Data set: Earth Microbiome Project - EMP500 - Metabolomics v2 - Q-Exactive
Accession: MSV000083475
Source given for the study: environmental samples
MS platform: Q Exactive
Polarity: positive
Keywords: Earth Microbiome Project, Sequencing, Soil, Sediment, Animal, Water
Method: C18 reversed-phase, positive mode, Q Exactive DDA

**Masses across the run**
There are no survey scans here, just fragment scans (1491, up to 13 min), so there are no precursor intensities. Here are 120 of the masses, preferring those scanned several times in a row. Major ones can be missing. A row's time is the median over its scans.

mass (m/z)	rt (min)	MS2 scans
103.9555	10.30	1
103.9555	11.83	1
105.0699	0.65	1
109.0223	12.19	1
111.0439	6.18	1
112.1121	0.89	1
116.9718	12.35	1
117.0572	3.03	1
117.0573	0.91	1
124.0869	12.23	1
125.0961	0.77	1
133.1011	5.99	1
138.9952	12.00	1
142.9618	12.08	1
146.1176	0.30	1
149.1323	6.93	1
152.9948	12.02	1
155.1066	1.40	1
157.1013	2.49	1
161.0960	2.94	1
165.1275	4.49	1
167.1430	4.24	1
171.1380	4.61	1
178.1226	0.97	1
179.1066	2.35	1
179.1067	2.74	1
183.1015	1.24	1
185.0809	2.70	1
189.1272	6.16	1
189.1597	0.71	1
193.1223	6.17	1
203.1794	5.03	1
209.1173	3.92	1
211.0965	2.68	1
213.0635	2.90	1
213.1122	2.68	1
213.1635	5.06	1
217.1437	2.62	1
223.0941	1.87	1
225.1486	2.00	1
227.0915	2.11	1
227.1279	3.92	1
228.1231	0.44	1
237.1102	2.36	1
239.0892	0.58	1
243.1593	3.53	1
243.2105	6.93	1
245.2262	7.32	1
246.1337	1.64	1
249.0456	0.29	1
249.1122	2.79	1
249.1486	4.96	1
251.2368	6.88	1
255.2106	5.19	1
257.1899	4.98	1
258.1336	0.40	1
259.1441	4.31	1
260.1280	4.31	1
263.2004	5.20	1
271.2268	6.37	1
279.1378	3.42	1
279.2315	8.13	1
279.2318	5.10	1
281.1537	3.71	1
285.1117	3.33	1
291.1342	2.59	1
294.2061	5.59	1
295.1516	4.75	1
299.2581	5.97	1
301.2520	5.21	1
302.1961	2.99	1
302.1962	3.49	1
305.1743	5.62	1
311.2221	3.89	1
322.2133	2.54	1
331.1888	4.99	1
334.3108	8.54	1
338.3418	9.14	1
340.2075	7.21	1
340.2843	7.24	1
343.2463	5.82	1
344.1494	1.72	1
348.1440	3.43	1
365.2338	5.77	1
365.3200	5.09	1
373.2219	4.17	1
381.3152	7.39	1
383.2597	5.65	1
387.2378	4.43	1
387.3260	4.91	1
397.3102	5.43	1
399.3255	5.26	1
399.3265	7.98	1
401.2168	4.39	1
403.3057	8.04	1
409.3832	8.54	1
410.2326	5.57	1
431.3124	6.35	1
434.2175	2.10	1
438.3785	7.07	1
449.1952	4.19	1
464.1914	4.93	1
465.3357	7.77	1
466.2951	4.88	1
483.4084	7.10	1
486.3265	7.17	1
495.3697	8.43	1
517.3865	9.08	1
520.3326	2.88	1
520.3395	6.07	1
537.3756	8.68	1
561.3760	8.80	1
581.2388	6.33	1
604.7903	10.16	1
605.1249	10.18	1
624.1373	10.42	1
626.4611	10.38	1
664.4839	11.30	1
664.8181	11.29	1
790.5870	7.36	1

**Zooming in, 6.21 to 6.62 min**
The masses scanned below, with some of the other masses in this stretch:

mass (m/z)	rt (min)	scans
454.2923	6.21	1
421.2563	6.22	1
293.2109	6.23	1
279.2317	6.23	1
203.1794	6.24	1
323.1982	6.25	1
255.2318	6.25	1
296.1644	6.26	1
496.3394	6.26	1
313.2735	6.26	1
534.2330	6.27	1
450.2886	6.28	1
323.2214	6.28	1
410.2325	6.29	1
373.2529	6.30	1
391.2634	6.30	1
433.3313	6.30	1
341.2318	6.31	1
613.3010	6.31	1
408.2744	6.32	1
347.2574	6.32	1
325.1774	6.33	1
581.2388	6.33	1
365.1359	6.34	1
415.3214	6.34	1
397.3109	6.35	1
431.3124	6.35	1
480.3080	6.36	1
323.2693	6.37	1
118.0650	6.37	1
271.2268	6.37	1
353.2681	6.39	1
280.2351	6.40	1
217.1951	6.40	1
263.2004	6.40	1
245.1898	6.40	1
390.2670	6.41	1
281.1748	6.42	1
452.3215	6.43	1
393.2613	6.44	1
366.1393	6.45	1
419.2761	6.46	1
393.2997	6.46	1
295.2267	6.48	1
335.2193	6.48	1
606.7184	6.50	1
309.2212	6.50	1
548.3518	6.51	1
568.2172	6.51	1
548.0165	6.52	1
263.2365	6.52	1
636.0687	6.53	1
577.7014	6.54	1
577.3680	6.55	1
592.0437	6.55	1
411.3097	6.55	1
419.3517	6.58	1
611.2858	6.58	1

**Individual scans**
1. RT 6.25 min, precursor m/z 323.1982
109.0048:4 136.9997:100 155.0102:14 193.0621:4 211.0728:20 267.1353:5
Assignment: Likely butyl 3-dibutoxyphosphorylpropanoate, CCCCOC(=O)CCP(=O)(OCCCC)OCCCC (C15H31O5P, [M+H]+). Estimated probability 0.73.
Candidates for C15H31O5P [M+H]+, with the chance of each: butyl 3-dibutoxyphosphorylpropanoate, CCCCOC(=O)CCP(=O)(OCCCC)OCCCC 0.73; other 0.27
Assigned peaks: 136.9997: C3H6O4P+; 155.0102: C3H8O5P+; 193.0621: C7H14O4P+; 211.0728: C7H16O5P+; 267.1353: C11H24O5P+

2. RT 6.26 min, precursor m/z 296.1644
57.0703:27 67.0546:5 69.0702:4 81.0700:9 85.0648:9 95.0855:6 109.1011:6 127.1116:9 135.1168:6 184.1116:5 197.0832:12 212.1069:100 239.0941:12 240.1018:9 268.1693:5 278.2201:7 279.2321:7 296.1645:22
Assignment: Ion formula C19H22NO2+; adduct and structure open. Estimated probability 1.00.
Assigned peaks: 57.0703: C4H9+; 67.0546: C5H7+; 69.0702: C5H9+; 81.0700: C6H9+; 85.0648: C5H9O+; 95.0855: C7H11+; 109.1011: C8H13+; 127.1116: C8H15O+; 135.1168: C10H15+; 184.1116: C13H14N+; 197.0832: C13H11NO+•; 212.1069: C14H14NO+; 239.0941: C15H13NO2+•; 240.1018: C15H14NO2+; 268.1693: C18H22NO+; 296.1645: C19H22NO2+ precursor

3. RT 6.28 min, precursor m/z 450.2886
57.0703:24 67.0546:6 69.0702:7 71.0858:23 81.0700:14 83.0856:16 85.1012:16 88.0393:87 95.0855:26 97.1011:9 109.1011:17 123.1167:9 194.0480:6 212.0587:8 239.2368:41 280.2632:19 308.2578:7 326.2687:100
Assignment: Ion C22H44NO6S+, likely [M+H]+ of C22H43NO6S; structure open. Estimated probability 0.72.
Assigned peaks: 57.0703: C4H9+; 67.0546: C5H7+; 69.0702: C5H9+; 71.0858: C5H11+; 81.0700: C6H9+; 83.0856: C6H11+; 85.1012: C6H13+; 88.0393: C3H6NO2+; 95.0855: C7H11+; 97.1011: C7H13+; 109.1011: C8H13+; 123.1167: C9H15+; 194.0480: C6H12NO4S+; 212.0587: C6H14NO5S+; 239.2368: C16H31O+; 280.2632: C18H34NO+; 308.2578: C19H34NO2+; 326.2687: C19H36NO3+

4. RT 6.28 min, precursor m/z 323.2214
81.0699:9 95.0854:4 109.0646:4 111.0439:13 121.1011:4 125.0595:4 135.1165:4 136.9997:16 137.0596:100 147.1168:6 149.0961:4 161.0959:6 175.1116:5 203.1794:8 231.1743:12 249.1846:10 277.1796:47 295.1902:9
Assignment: Ion C19H31O4+, likely [M+H]+ of C19H30O4; structure open. Estimated probability 0.77.
Assigned peaks: 81.0699: C6H9+; 95.0854: C7H11+; 111.0439: C6H7O2+; 135.1165: C10H15+; 137.0596: C8H9O2+; 147.1168: C11H15+; 149.0961: C10H13O+; 161.0959: C11H13O+; 175.1116: C12H15O+; 203.1794: C15H23+; 231.1743: C16H23O+; 249.1846: C16H25O2+; 277.1796: C17H25O3+; 295.1902: C17H27O4+

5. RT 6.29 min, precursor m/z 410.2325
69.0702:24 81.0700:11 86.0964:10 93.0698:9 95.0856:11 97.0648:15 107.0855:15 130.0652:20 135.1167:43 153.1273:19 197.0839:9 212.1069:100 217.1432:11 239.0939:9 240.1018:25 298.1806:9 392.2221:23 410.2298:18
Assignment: Ion formula C25H32NO4+; adduct and structure open. Estimated probability 0.97.
Assigned peaks: 69.0702: C5H9+; 81.0700: C6H9+; 86.0964: C5H12N+; 93.0698: C7H9+; 95.0856: C7H11+; 97.0648: C6H9O+; 107.0855: C8H11+; 130.0652: C9H8N+; 135.1167: C10H15+; 153.1273: C10H17O+; 212.1069: C14H14NO+; 217.1432: C11H21O4+; 240.1018: C15H14NO2+; 298.1806: C19H24NO2+; 392.2221: C25H30NO3+; 410.2298: C25H32NO4+ precursor

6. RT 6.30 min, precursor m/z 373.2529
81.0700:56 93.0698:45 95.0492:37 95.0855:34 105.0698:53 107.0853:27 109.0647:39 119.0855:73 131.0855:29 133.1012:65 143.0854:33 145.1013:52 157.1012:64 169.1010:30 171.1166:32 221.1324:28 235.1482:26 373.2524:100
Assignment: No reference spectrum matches. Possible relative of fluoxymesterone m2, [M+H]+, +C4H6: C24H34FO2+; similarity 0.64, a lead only. Ranked ion formulas (unconfirmed): C27H33O+, score 0.87. Under C27H33O+: assigned product ions: 235.1482 C18H19+, 221.1324 C17H17+, 171.1166 C13H15+, 169.1010 C13H13+, 157.1012 C12H13+, 145.1013 C11H13+, 143.0854 C11H11+, 133.1012 C10H13+, 131.0855 C10H11+, 119.0855 C9H11+, 109.0647 C7H9O+, 107.0853 C8H11+, 105.0698 C8H9+, 95.0855 C7H11+, 95.0492 C6H7O+, 93.0698 C7H9+, 81.0700 C6H9+.

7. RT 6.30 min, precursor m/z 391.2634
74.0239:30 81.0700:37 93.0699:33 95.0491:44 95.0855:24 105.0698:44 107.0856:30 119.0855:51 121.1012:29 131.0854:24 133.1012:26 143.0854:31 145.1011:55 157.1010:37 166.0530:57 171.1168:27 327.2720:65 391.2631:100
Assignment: Ion formula probably C27H35O2+. A better scan would help confirm this. Estimated probability 0.80.
Assigned peaks: 81.0700: C6H9+; 93.0699: C7H9+; 95.0491: C6H7O+; 95.0855: C7H11+; 105.0698: C8H9+; 107.0856: C8H11+; 119.0855: C9H11+; 131.0854: C10H11+; 133.1012: C10H13+; 143.0854: C11H11+; 145.1011: C11H13+; 157.1010: C12H13+; 171.1168: C13H15+; 391.2631: C27H35O2+ precursor

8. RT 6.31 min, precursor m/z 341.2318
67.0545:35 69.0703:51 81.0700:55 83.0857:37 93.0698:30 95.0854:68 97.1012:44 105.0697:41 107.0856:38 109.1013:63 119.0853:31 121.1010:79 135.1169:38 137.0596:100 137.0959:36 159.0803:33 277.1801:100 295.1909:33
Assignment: Ion C19H33O5+, likely [M+H]+ of C19H32O5; structure open. Estimated probability 0.80.
Assigned peaks: 67.0545: C5H7+; 69.0703: C5H9+; 81.0700: C6H9+; 83.0857: C6H11+; 93.0698: C7H9+; 95.0854: C7H11+; 97.1012: C7H13+; 105.0697: C8H9+; 107.0856: C8H11+; 109.1013: C8H13+; 119.0853: C9H11+; 135.1169: C10H15+; 137.0596: C8H9O2+; 137.0959: C9H13O+; 159.0803: C11H11O+; 277.1801: C17H25O3+; 295.1909: C17H27O4+

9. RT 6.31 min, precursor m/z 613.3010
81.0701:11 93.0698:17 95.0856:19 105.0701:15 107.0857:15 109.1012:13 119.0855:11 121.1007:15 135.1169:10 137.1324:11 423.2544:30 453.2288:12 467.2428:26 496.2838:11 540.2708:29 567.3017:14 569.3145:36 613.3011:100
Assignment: Ion C35H41N4O6+, likely [M+H]+ of C35H40N4O6; structure open. Estimated probability 0.75. Likely class: Tetrapyrroles and derivatives. A better scan would help confirm this.
Assigned peaks: 81.0701: C6H9+; 93.0698: C7H9+; 95.0856: C7H11+; 105.0701: C8H9+; 107.0857: C8H11+; 109.1012: C8H13+; 119.0855: C9H11+; 135.1169: C10H15+; 137.1324: C10H17+; 423.2544: C28H31N4+; 453.2288: C28H29N4O2+; 496.2838: C33H38NO3+; 613.3011: C35H41N4O6+ precursor

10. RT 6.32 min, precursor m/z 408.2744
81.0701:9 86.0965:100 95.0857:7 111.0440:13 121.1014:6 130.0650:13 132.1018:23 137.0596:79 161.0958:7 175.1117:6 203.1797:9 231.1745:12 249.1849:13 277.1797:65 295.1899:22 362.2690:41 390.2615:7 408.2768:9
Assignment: Ion C23H38NO5+, likely [M+H]+ of C23H37NO5; structure open. Estimated probability 0.90.
Assigned peaks: 81.0701: C6H9+; 86.0965: C5H12N+; 95.0857: C7H11+; 111.0440: C6H7O2+; 130.0650: C9H8N+; 132.1018: C6H14NO2+; 137.0596: C8H9O2+; 161.0958: C11H13O+; 175.1117: C12H15O+; 203.1797: C15H23+; 231.1745: C16H23O+; 249.1849: C16H25O2+; 277.1797: C17H25O3+; 295.1899: C17H27O4+; 362.2690: C22H36NO3+; 408.2768: C23H38NO5+ precursor

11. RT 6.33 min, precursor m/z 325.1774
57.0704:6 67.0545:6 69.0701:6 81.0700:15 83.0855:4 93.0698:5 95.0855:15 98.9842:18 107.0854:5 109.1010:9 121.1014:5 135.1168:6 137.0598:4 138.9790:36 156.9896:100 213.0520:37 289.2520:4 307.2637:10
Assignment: Ion C14H30O6P+, likely [M+H]+ of C14H29O6P; structure open. Estimated probability 0.85.
Assigned peaks: 57.0704: C4H9+; 67.0545: C5H7+; 69.0701: C5H9+; 81.0700: C6H9+; 83.0855: C6H11+; 93.0698: C7H9+; 95.0855: C7H11+; 98.9842: H4O4P+; 107.0854: C8H11+; 109.1010: C8H13+; 135.1168: C10H15+; 137.0598: C8H9O2+; 138.9790: C2H4O5P+; 156.9896: C2H6O6P+; 213.0520: C6H14O6P+

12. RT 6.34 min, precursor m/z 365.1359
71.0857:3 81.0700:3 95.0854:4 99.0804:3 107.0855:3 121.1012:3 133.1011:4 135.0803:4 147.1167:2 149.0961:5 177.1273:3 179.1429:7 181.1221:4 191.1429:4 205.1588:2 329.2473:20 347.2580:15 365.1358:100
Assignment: Ion formula C20H22NaO5+; adduct and structure open. This ion alone may not settle the call. Estimated probability 0.93.
Assigned peaks: 71.0857: C5H11+; 81.0700: C6H9+; 95.0854: C7H11+; 99.0804: C6H11O+; 107.0855: C8H11+; 133.1011: C10H13+; 135.0803: C9H11O+; 147.1167: C11H15+; 149.0961: C10H13O+; 177.1273: C12H17O+; 179.1429: C12H19O+; 181.1221: C11H17O2+; 191.1429: C13H19O+; 365.1358: C20H22NaO5+ precursor

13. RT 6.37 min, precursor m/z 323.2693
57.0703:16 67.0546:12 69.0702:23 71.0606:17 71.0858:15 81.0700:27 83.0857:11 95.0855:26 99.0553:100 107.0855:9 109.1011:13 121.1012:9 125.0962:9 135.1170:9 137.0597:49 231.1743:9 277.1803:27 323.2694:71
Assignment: Ion formula C19H35N2O2+; adduct and structure open. Estimated probability 0.99.
Assigned peaks: 57.0703: C4H9+; 67.0546: C5H7+; 69.0702: C5H9+; 71.0606: C3H7N2+; 71.0858: C5H11+; 81.0700: C6H9+; 83.0857: C6H11+; 95.0855: C7H11+; 99.0553: C4H7N2O+; 107.0855: C8H11+; 109.1011: C8H13+; 125.0962: C8H13O+; 135.1170: C10H15+; 137.0597: C8H9O2+; 231.1743: C16H23O+; 323.2694: C19H35N2O2+ precursor

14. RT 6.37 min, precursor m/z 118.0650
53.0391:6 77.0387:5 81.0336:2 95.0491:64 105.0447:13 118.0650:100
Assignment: Ion formula probably C8H8N+.

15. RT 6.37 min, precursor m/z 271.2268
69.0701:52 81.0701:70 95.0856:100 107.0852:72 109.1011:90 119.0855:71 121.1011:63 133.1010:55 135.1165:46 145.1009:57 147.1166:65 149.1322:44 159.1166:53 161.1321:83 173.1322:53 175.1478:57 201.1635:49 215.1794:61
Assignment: Ion formula probably C16H31O3+. Estimated probability 0.56.
Assigned peaks: 69.0701: C5H9+; 81.0701: C6H9+; 95.0856: C7H11+; 107.0852: C8H11+; 109.1011: C8H13+; 119.0855: C9H11+; 133.1010: C10H13+; 135.1165: C10H15+; 145.1009: C11H13+; 147.1166: C11H15+; 149.1322: C11H17+; 173.1322: C13H17+; 175.1478: C13H19+; 201.1635: C15H21+

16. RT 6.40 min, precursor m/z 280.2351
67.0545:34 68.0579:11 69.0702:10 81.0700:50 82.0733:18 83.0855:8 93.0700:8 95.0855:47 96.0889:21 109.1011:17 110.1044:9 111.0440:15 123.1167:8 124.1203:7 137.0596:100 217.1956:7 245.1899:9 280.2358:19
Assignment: Ion formula C18H31O2+; adduct and structure open. The selected precursor is its M+1 isotope peak. Estimated probability 0.98.

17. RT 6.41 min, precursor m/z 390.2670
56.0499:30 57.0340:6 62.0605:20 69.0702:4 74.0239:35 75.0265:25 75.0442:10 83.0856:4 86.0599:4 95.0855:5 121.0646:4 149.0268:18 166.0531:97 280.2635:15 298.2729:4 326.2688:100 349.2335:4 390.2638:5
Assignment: Ion C20H40NO4S+, likely [M+H]+ of C20H39NO4S; structure open. Estimated probability 0.96.
Candidates for C20H39NO4S [M+H]+, with the chance of each: 4-methylsulfinyl-2-(pentadecanoylamino)butanoic acid, CCCCCCCCCCCCCCC(=O)NC(CCS(C)=O)C(=O)O (in silico) 0.11; other 0.89
Assigned peaks: 56.0499: C3H6N+; 57.0340: C3H5O+; 62.0605: C2H8NO+; 74.0239: C2H4NO2+; 75.0265: C3H7S+; 75.0442: C3H7O2+; 83.0856: C6H11+; 95.0855: C7H11+; 121.0646: C8H9O+; 149.0268: C5H9O3S+; 166.0531: C5H12NO3S+; 280.2635: C18H34NO+; 326.2688: C19H36NO3+; 390.2638: C20H40NO4S+ precursor

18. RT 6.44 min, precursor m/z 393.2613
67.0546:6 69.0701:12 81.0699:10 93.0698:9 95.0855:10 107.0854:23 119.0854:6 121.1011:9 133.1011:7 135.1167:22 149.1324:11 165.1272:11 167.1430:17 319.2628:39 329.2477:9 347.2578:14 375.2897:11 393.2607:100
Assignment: Ion formula probably C21H38NaO5+. A better scan would help confirm this. Estimated probability 0.79.
Assigned peaks: 67.0546: C5H7+; 69.0701: C5H9+; 81.0699: C6H9+; 93.0698: C7H9+; 95.0855: C7H11+; 107.0854: C8H11+; 119.0854: C9H11+; 133.1011: C10H13+; 135.1167: C10H15+; 149.1324: C11H17+; 165.1272: C11H17O+; 167.1430: C11H19O+; 319.2628: C21H35O2+; 393.2607: C21H38NaO5+ precursor

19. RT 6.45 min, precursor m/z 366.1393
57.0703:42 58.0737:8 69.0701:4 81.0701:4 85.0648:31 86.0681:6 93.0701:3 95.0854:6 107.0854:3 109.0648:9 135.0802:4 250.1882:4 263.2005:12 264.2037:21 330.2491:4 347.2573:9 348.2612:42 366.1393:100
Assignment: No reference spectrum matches. No formula scored well. Small ions: 135.0802 C9H11O+, 109.0648 C7H9O+, 107.0854 C8H11+, 95.0854 C7H11+, 93.0701 C7H9+, 85.0648 C5H9O+, 81.0701 C6H9+, 69.0701 C5H9+, 57.0703 C4H9+.

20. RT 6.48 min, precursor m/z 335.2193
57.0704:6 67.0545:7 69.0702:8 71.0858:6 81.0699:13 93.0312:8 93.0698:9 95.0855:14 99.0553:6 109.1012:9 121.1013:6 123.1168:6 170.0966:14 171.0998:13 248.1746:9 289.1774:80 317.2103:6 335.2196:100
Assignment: Ion formula probably C18H32NaO4+. Estimated probability 0.55.
Assigned peaks: 57.0704: C4H9+; 67.0545: C5H7+; 69.0702: C5H9+; 71.0858: C5H11+; 81.0699: C6H9+; 93.0312: C4H6NaO+; 93.0698: C7H9+; 95.0855: C7H11+; 109.1012: C8H13+; 123.1168: C9H15+; 171.0998: C7H16NaO3+; 289.1774: C16H26NaO3+; 335.2196: C18H32NaO4+ precursor

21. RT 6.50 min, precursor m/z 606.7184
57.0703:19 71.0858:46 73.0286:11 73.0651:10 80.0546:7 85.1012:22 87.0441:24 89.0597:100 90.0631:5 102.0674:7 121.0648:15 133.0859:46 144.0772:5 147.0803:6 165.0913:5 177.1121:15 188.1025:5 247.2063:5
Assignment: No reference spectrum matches. No formula scored well. Small ions: 165.0913 C10H13O2+, 144.0772 C5H10N3O2+, 133.0859 C6H13O3+, 121.0648 C8H9O+, 89.0597 C4H9O2+, 87.0441 C4H7O2+, 85.1012 C6H13+, 73.0651 C4H9O+, 73.0286 C3H5O2+, 71.0858 C5H11+, 57.0703 C4H9+. Often a marker: 133.0859 (polyethylene glycol unit), 89.0597 (polyethylene glycol unit); isomers are possible.

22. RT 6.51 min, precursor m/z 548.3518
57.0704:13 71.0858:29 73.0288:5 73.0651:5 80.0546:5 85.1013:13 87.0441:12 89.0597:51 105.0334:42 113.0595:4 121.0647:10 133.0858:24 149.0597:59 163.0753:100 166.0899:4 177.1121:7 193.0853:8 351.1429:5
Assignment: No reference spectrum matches. No formula scored well. Small ions: 133.0858 C6H13O3+, 121.0647 C8H9O+, 89.0597 C4H9O2+, 87.0441 C4H7O2+, 85.1013 C6H13+, 71.0858 C5H11+, 57.0704 C4H9+. Often a marker: 133.0858 (polyethylene glycol unit), 89.0597 (polyethylene glycol unit); isomers are possible.

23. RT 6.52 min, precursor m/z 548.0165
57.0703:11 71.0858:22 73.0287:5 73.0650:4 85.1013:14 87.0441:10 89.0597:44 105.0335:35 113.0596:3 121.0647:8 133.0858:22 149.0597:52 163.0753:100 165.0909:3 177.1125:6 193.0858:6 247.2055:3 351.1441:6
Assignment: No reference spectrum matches. Ranked ion formulas (unconfirmed): C18H14NO19+, score 0.23. Small ions: 133.0858 C6H13O3+, 121.0647 C8H9O+, 89.0597 C4H9O2+, 87.0441 C4H7O2+, 85.1013 C6H13+, 73.0287 C3H5O2+, 71.0858 C5H11+, 57.0703 C4H9+. Often a marker: 133.0858 (polyethylene glycol unit), 89.0597 (polyethylene glycol unit); isomers are possible.

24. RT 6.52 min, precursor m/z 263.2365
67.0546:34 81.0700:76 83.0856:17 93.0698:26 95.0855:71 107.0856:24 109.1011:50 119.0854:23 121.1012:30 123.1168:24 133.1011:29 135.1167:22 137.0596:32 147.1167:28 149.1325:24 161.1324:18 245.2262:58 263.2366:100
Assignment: Ion formula C18H31O+; adduct and structure open. Estimated probability 1.00.
Assigned peaks: 67.0546: C5H7+; 81.0700: C6H9+; 83.0856: C6H11+; 93.0698: C7H9+; 95.0855: C7H11+; 107.0856: C8H11+; 109.1011: C8H13+; 119.0854: C9H11+; 123.1168: C9H15+; 133.1011: C10H13+; 135.1167: C10H15+; 147.1167: C11H15+; 149.1325: C11H17+; 161.1324: C12H17+; 245.2262: C18H29+; 263.2366: C18H31O+ precursor

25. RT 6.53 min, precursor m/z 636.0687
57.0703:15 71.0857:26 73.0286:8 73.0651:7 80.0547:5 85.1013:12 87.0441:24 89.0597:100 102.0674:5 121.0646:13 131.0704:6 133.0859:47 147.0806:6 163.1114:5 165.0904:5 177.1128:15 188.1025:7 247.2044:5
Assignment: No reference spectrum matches. No formula scored well. Small ions: 133.0859 C6H13O3+, 131.0704 C6H11O3+, 121.0646 C8H9O+, 89.0597 C4H9O2+, 87.0441 C4H7O2+, 85.1013 C6H13+, 73.0651 C4H9O+, 73.0286 C3H5O2+, 71.0857 C5H11+, 57.0703 C4H9+. Often a marker: 133.0859 (polyethylene glycol unit), 89.0597 (polyethylene glycol unit); isomers are possible.

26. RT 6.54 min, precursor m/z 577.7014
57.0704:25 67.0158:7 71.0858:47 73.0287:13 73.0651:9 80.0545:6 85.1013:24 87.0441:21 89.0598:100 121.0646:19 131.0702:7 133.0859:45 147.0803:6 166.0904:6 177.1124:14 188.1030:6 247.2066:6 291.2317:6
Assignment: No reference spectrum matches. No formula scored well. Small ions: 133.0859 C6H13O3+, 131.0702 C6H11O3+, 121.0646 C8H9O+, 89.0598 C4H9O2+, 87.0441 C4H7O2+, 85.1013 C6H13+, 73.0651 C4H9O+, 73.0287 C3H5O2+, 71.0858 C5H11+, 57.0704 C4H9+. Often a marker: 133.0859 (polyethylene glycol unit), 89.0598 (polyethylene glycol unit); isomers are possible.

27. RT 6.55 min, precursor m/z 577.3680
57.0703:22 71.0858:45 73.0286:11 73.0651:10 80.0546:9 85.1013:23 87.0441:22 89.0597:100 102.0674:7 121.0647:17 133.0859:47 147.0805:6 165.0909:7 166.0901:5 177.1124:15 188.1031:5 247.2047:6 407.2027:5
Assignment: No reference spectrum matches. No formula scored well. Small ions: 133.0859 C6H13O3+, 121.0647 C8H9O+, 89.0597 C4H9O2+, 87.0441 C4H7O2+, 85.1013 C6H13+, 73.0651 C4H9O+, 73.0286 C3H5O2+, 71.0858 C5H11+, 57.0703 C4H9+. Often a marker: 133.0859 (polyethylene glycol unit), 89.0597 (polyethylene glycol unit); isomers are possible.

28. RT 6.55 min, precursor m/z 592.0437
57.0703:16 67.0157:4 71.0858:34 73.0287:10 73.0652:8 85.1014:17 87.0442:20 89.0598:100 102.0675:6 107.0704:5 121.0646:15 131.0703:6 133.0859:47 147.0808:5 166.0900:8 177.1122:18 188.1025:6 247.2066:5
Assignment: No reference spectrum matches. No formula scored well. Small ions: 133.0859 C6H13O3+, 131.0703 C6H11O3+, 121.0646 C8H9O+, 89.0598 C4H9O2+, 87.0442 C4H7O2+, 85.1014 C6H13+, 73.0652 C4H9O+, 73.0287 C3H5O2+, 71.0858 C5H11+, 57.0703 C4H9+. Often a marker: 133.0859 (polyethylene glycol unit), 89.0598 (polyethylene glycol unit); isomers are possible.

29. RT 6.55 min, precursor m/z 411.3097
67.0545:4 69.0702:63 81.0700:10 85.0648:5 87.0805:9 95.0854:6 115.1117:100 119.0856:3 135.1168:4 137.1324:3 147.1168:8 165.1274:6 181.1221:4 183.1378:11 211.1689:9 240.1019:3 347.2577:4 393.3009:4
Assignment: Ion formula probably C24H43O5+. Estimated probability 0.80.
Assigned peaks: 67.0545: C5H7+; 69.0702: C5H9+; 81.0700: C6H9+; 85.0648: C5H9O+; 87.0805: C5H11O+; 95.0854: C7H11+; 115.1117: C7H15O+; 147.1168: C11H15+; 165.1274: C11H17O+; 183.1378: C11H19O2+; 211.1689: C13H23O2+; 347.2577: C22H35O3+

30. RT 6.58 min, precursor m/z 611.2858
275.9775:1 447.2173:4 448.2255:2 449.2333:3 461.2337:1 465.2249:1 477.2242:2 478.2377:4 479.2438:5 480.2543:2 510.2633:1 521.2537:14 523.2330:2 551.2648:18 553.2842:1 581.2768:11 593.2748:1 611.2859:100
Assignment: Ion formula probably C35H39N4O6+. Estimated probability 0.73.
Assigned peaks: 449.2333: C29H29N4O+; 461.2337: C30H29N4O+; 478.2377: C32H32NO3+; 479.2438: C30H31N4O2+; 480.2543: C32H34NO3+; 510.2633: C33H36NO4+; 521.2537: C32H33N4O3+; 523.2330: C31H31N4O4+; 551.2648: C33H35N4O4+; 581.2768: C34H37N4O5+; 593.2748: C35H37N4O5+; 611.2859: C35H39N4O6+ precursor

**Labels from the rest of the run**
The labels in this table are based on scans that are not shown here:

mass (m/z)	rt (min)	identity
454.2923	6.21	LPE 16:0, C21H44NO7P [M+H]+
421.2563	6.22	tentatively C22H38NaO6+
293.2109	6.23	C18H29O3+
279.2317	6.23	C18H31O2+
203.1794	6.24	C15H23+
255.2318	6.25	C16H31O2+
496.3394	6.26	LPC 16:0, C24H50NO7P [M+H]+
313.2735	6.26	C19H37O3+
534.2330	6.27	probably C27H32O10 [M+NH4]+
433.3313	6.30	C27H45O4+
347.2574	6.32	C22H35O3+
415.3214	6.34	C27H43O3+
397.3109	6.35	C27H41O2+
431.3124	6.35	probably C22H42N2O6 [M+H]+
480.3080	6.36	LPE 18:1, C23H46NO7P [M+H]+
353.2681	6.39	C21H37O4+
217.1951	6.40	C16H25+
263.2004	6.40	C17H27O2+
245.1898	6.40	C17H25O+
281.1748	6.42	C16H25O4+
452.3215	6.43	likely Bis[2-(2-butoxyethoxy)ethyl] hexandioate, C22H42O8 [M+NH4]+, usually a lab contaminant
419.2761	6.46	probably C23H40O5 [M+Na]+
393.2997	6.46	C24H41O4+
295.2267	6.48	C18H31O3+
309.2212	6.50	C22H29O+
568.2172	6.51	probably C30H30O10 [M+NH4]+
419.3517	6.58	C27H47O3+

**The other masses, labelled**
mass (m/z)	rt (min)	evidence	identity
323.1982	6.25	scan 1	likely butyl 3-dibutoxyphosphorylpropanoate, C15H31O5P [M+H]+, usually a lab contaminant
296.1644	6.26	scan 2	C19H22NO2+
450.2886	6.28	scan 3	probably C22H43NO6S [M+H]+
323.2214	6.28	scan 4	probably C19H30O4 [M+H]+
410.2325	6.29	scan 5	C25H32NO4+
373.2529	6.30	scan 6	not assigned
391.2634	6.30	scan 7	tentatively C27H35O2+
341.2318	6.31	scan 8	probably C19H32O5 [M+H]+
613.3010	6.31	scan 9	probably C35H40N4O6 [M+H]+
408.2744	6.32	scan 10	probably C23H37NO5 [M+H]+
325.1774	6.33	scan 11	probably C14H29O6P [M+H]+
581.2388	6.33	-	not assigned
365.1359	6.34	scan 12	probably C20H22NaO5+
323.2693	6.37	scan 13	C19H35N2O2+
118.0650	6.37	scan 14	tentatively C8H8N+
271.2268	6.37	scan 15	tentatively C16H31O3+
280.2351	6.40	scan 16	perhaps an isotope peak of C18H31O2+
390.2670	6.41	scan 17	probably C20H39NO4S [M+H]+
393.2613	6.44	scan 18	tentatively C21H38NaO5+
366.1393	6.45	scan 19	not assigned
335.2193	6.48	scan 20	tentatively C18H32NaO4+
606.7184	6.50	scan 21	not assigned
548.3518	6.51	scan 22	not assigned
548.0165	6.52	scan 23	not assigned
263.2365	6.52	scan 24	C18H31O+
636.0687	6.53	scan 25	not assigned
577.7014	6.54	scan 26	not assigned
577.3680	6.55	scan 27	not assigned
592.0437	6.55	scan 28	not assigned
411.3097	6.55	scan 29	tentatively C24H43O5+
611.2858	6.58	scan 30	tentatively C35H39N4O6+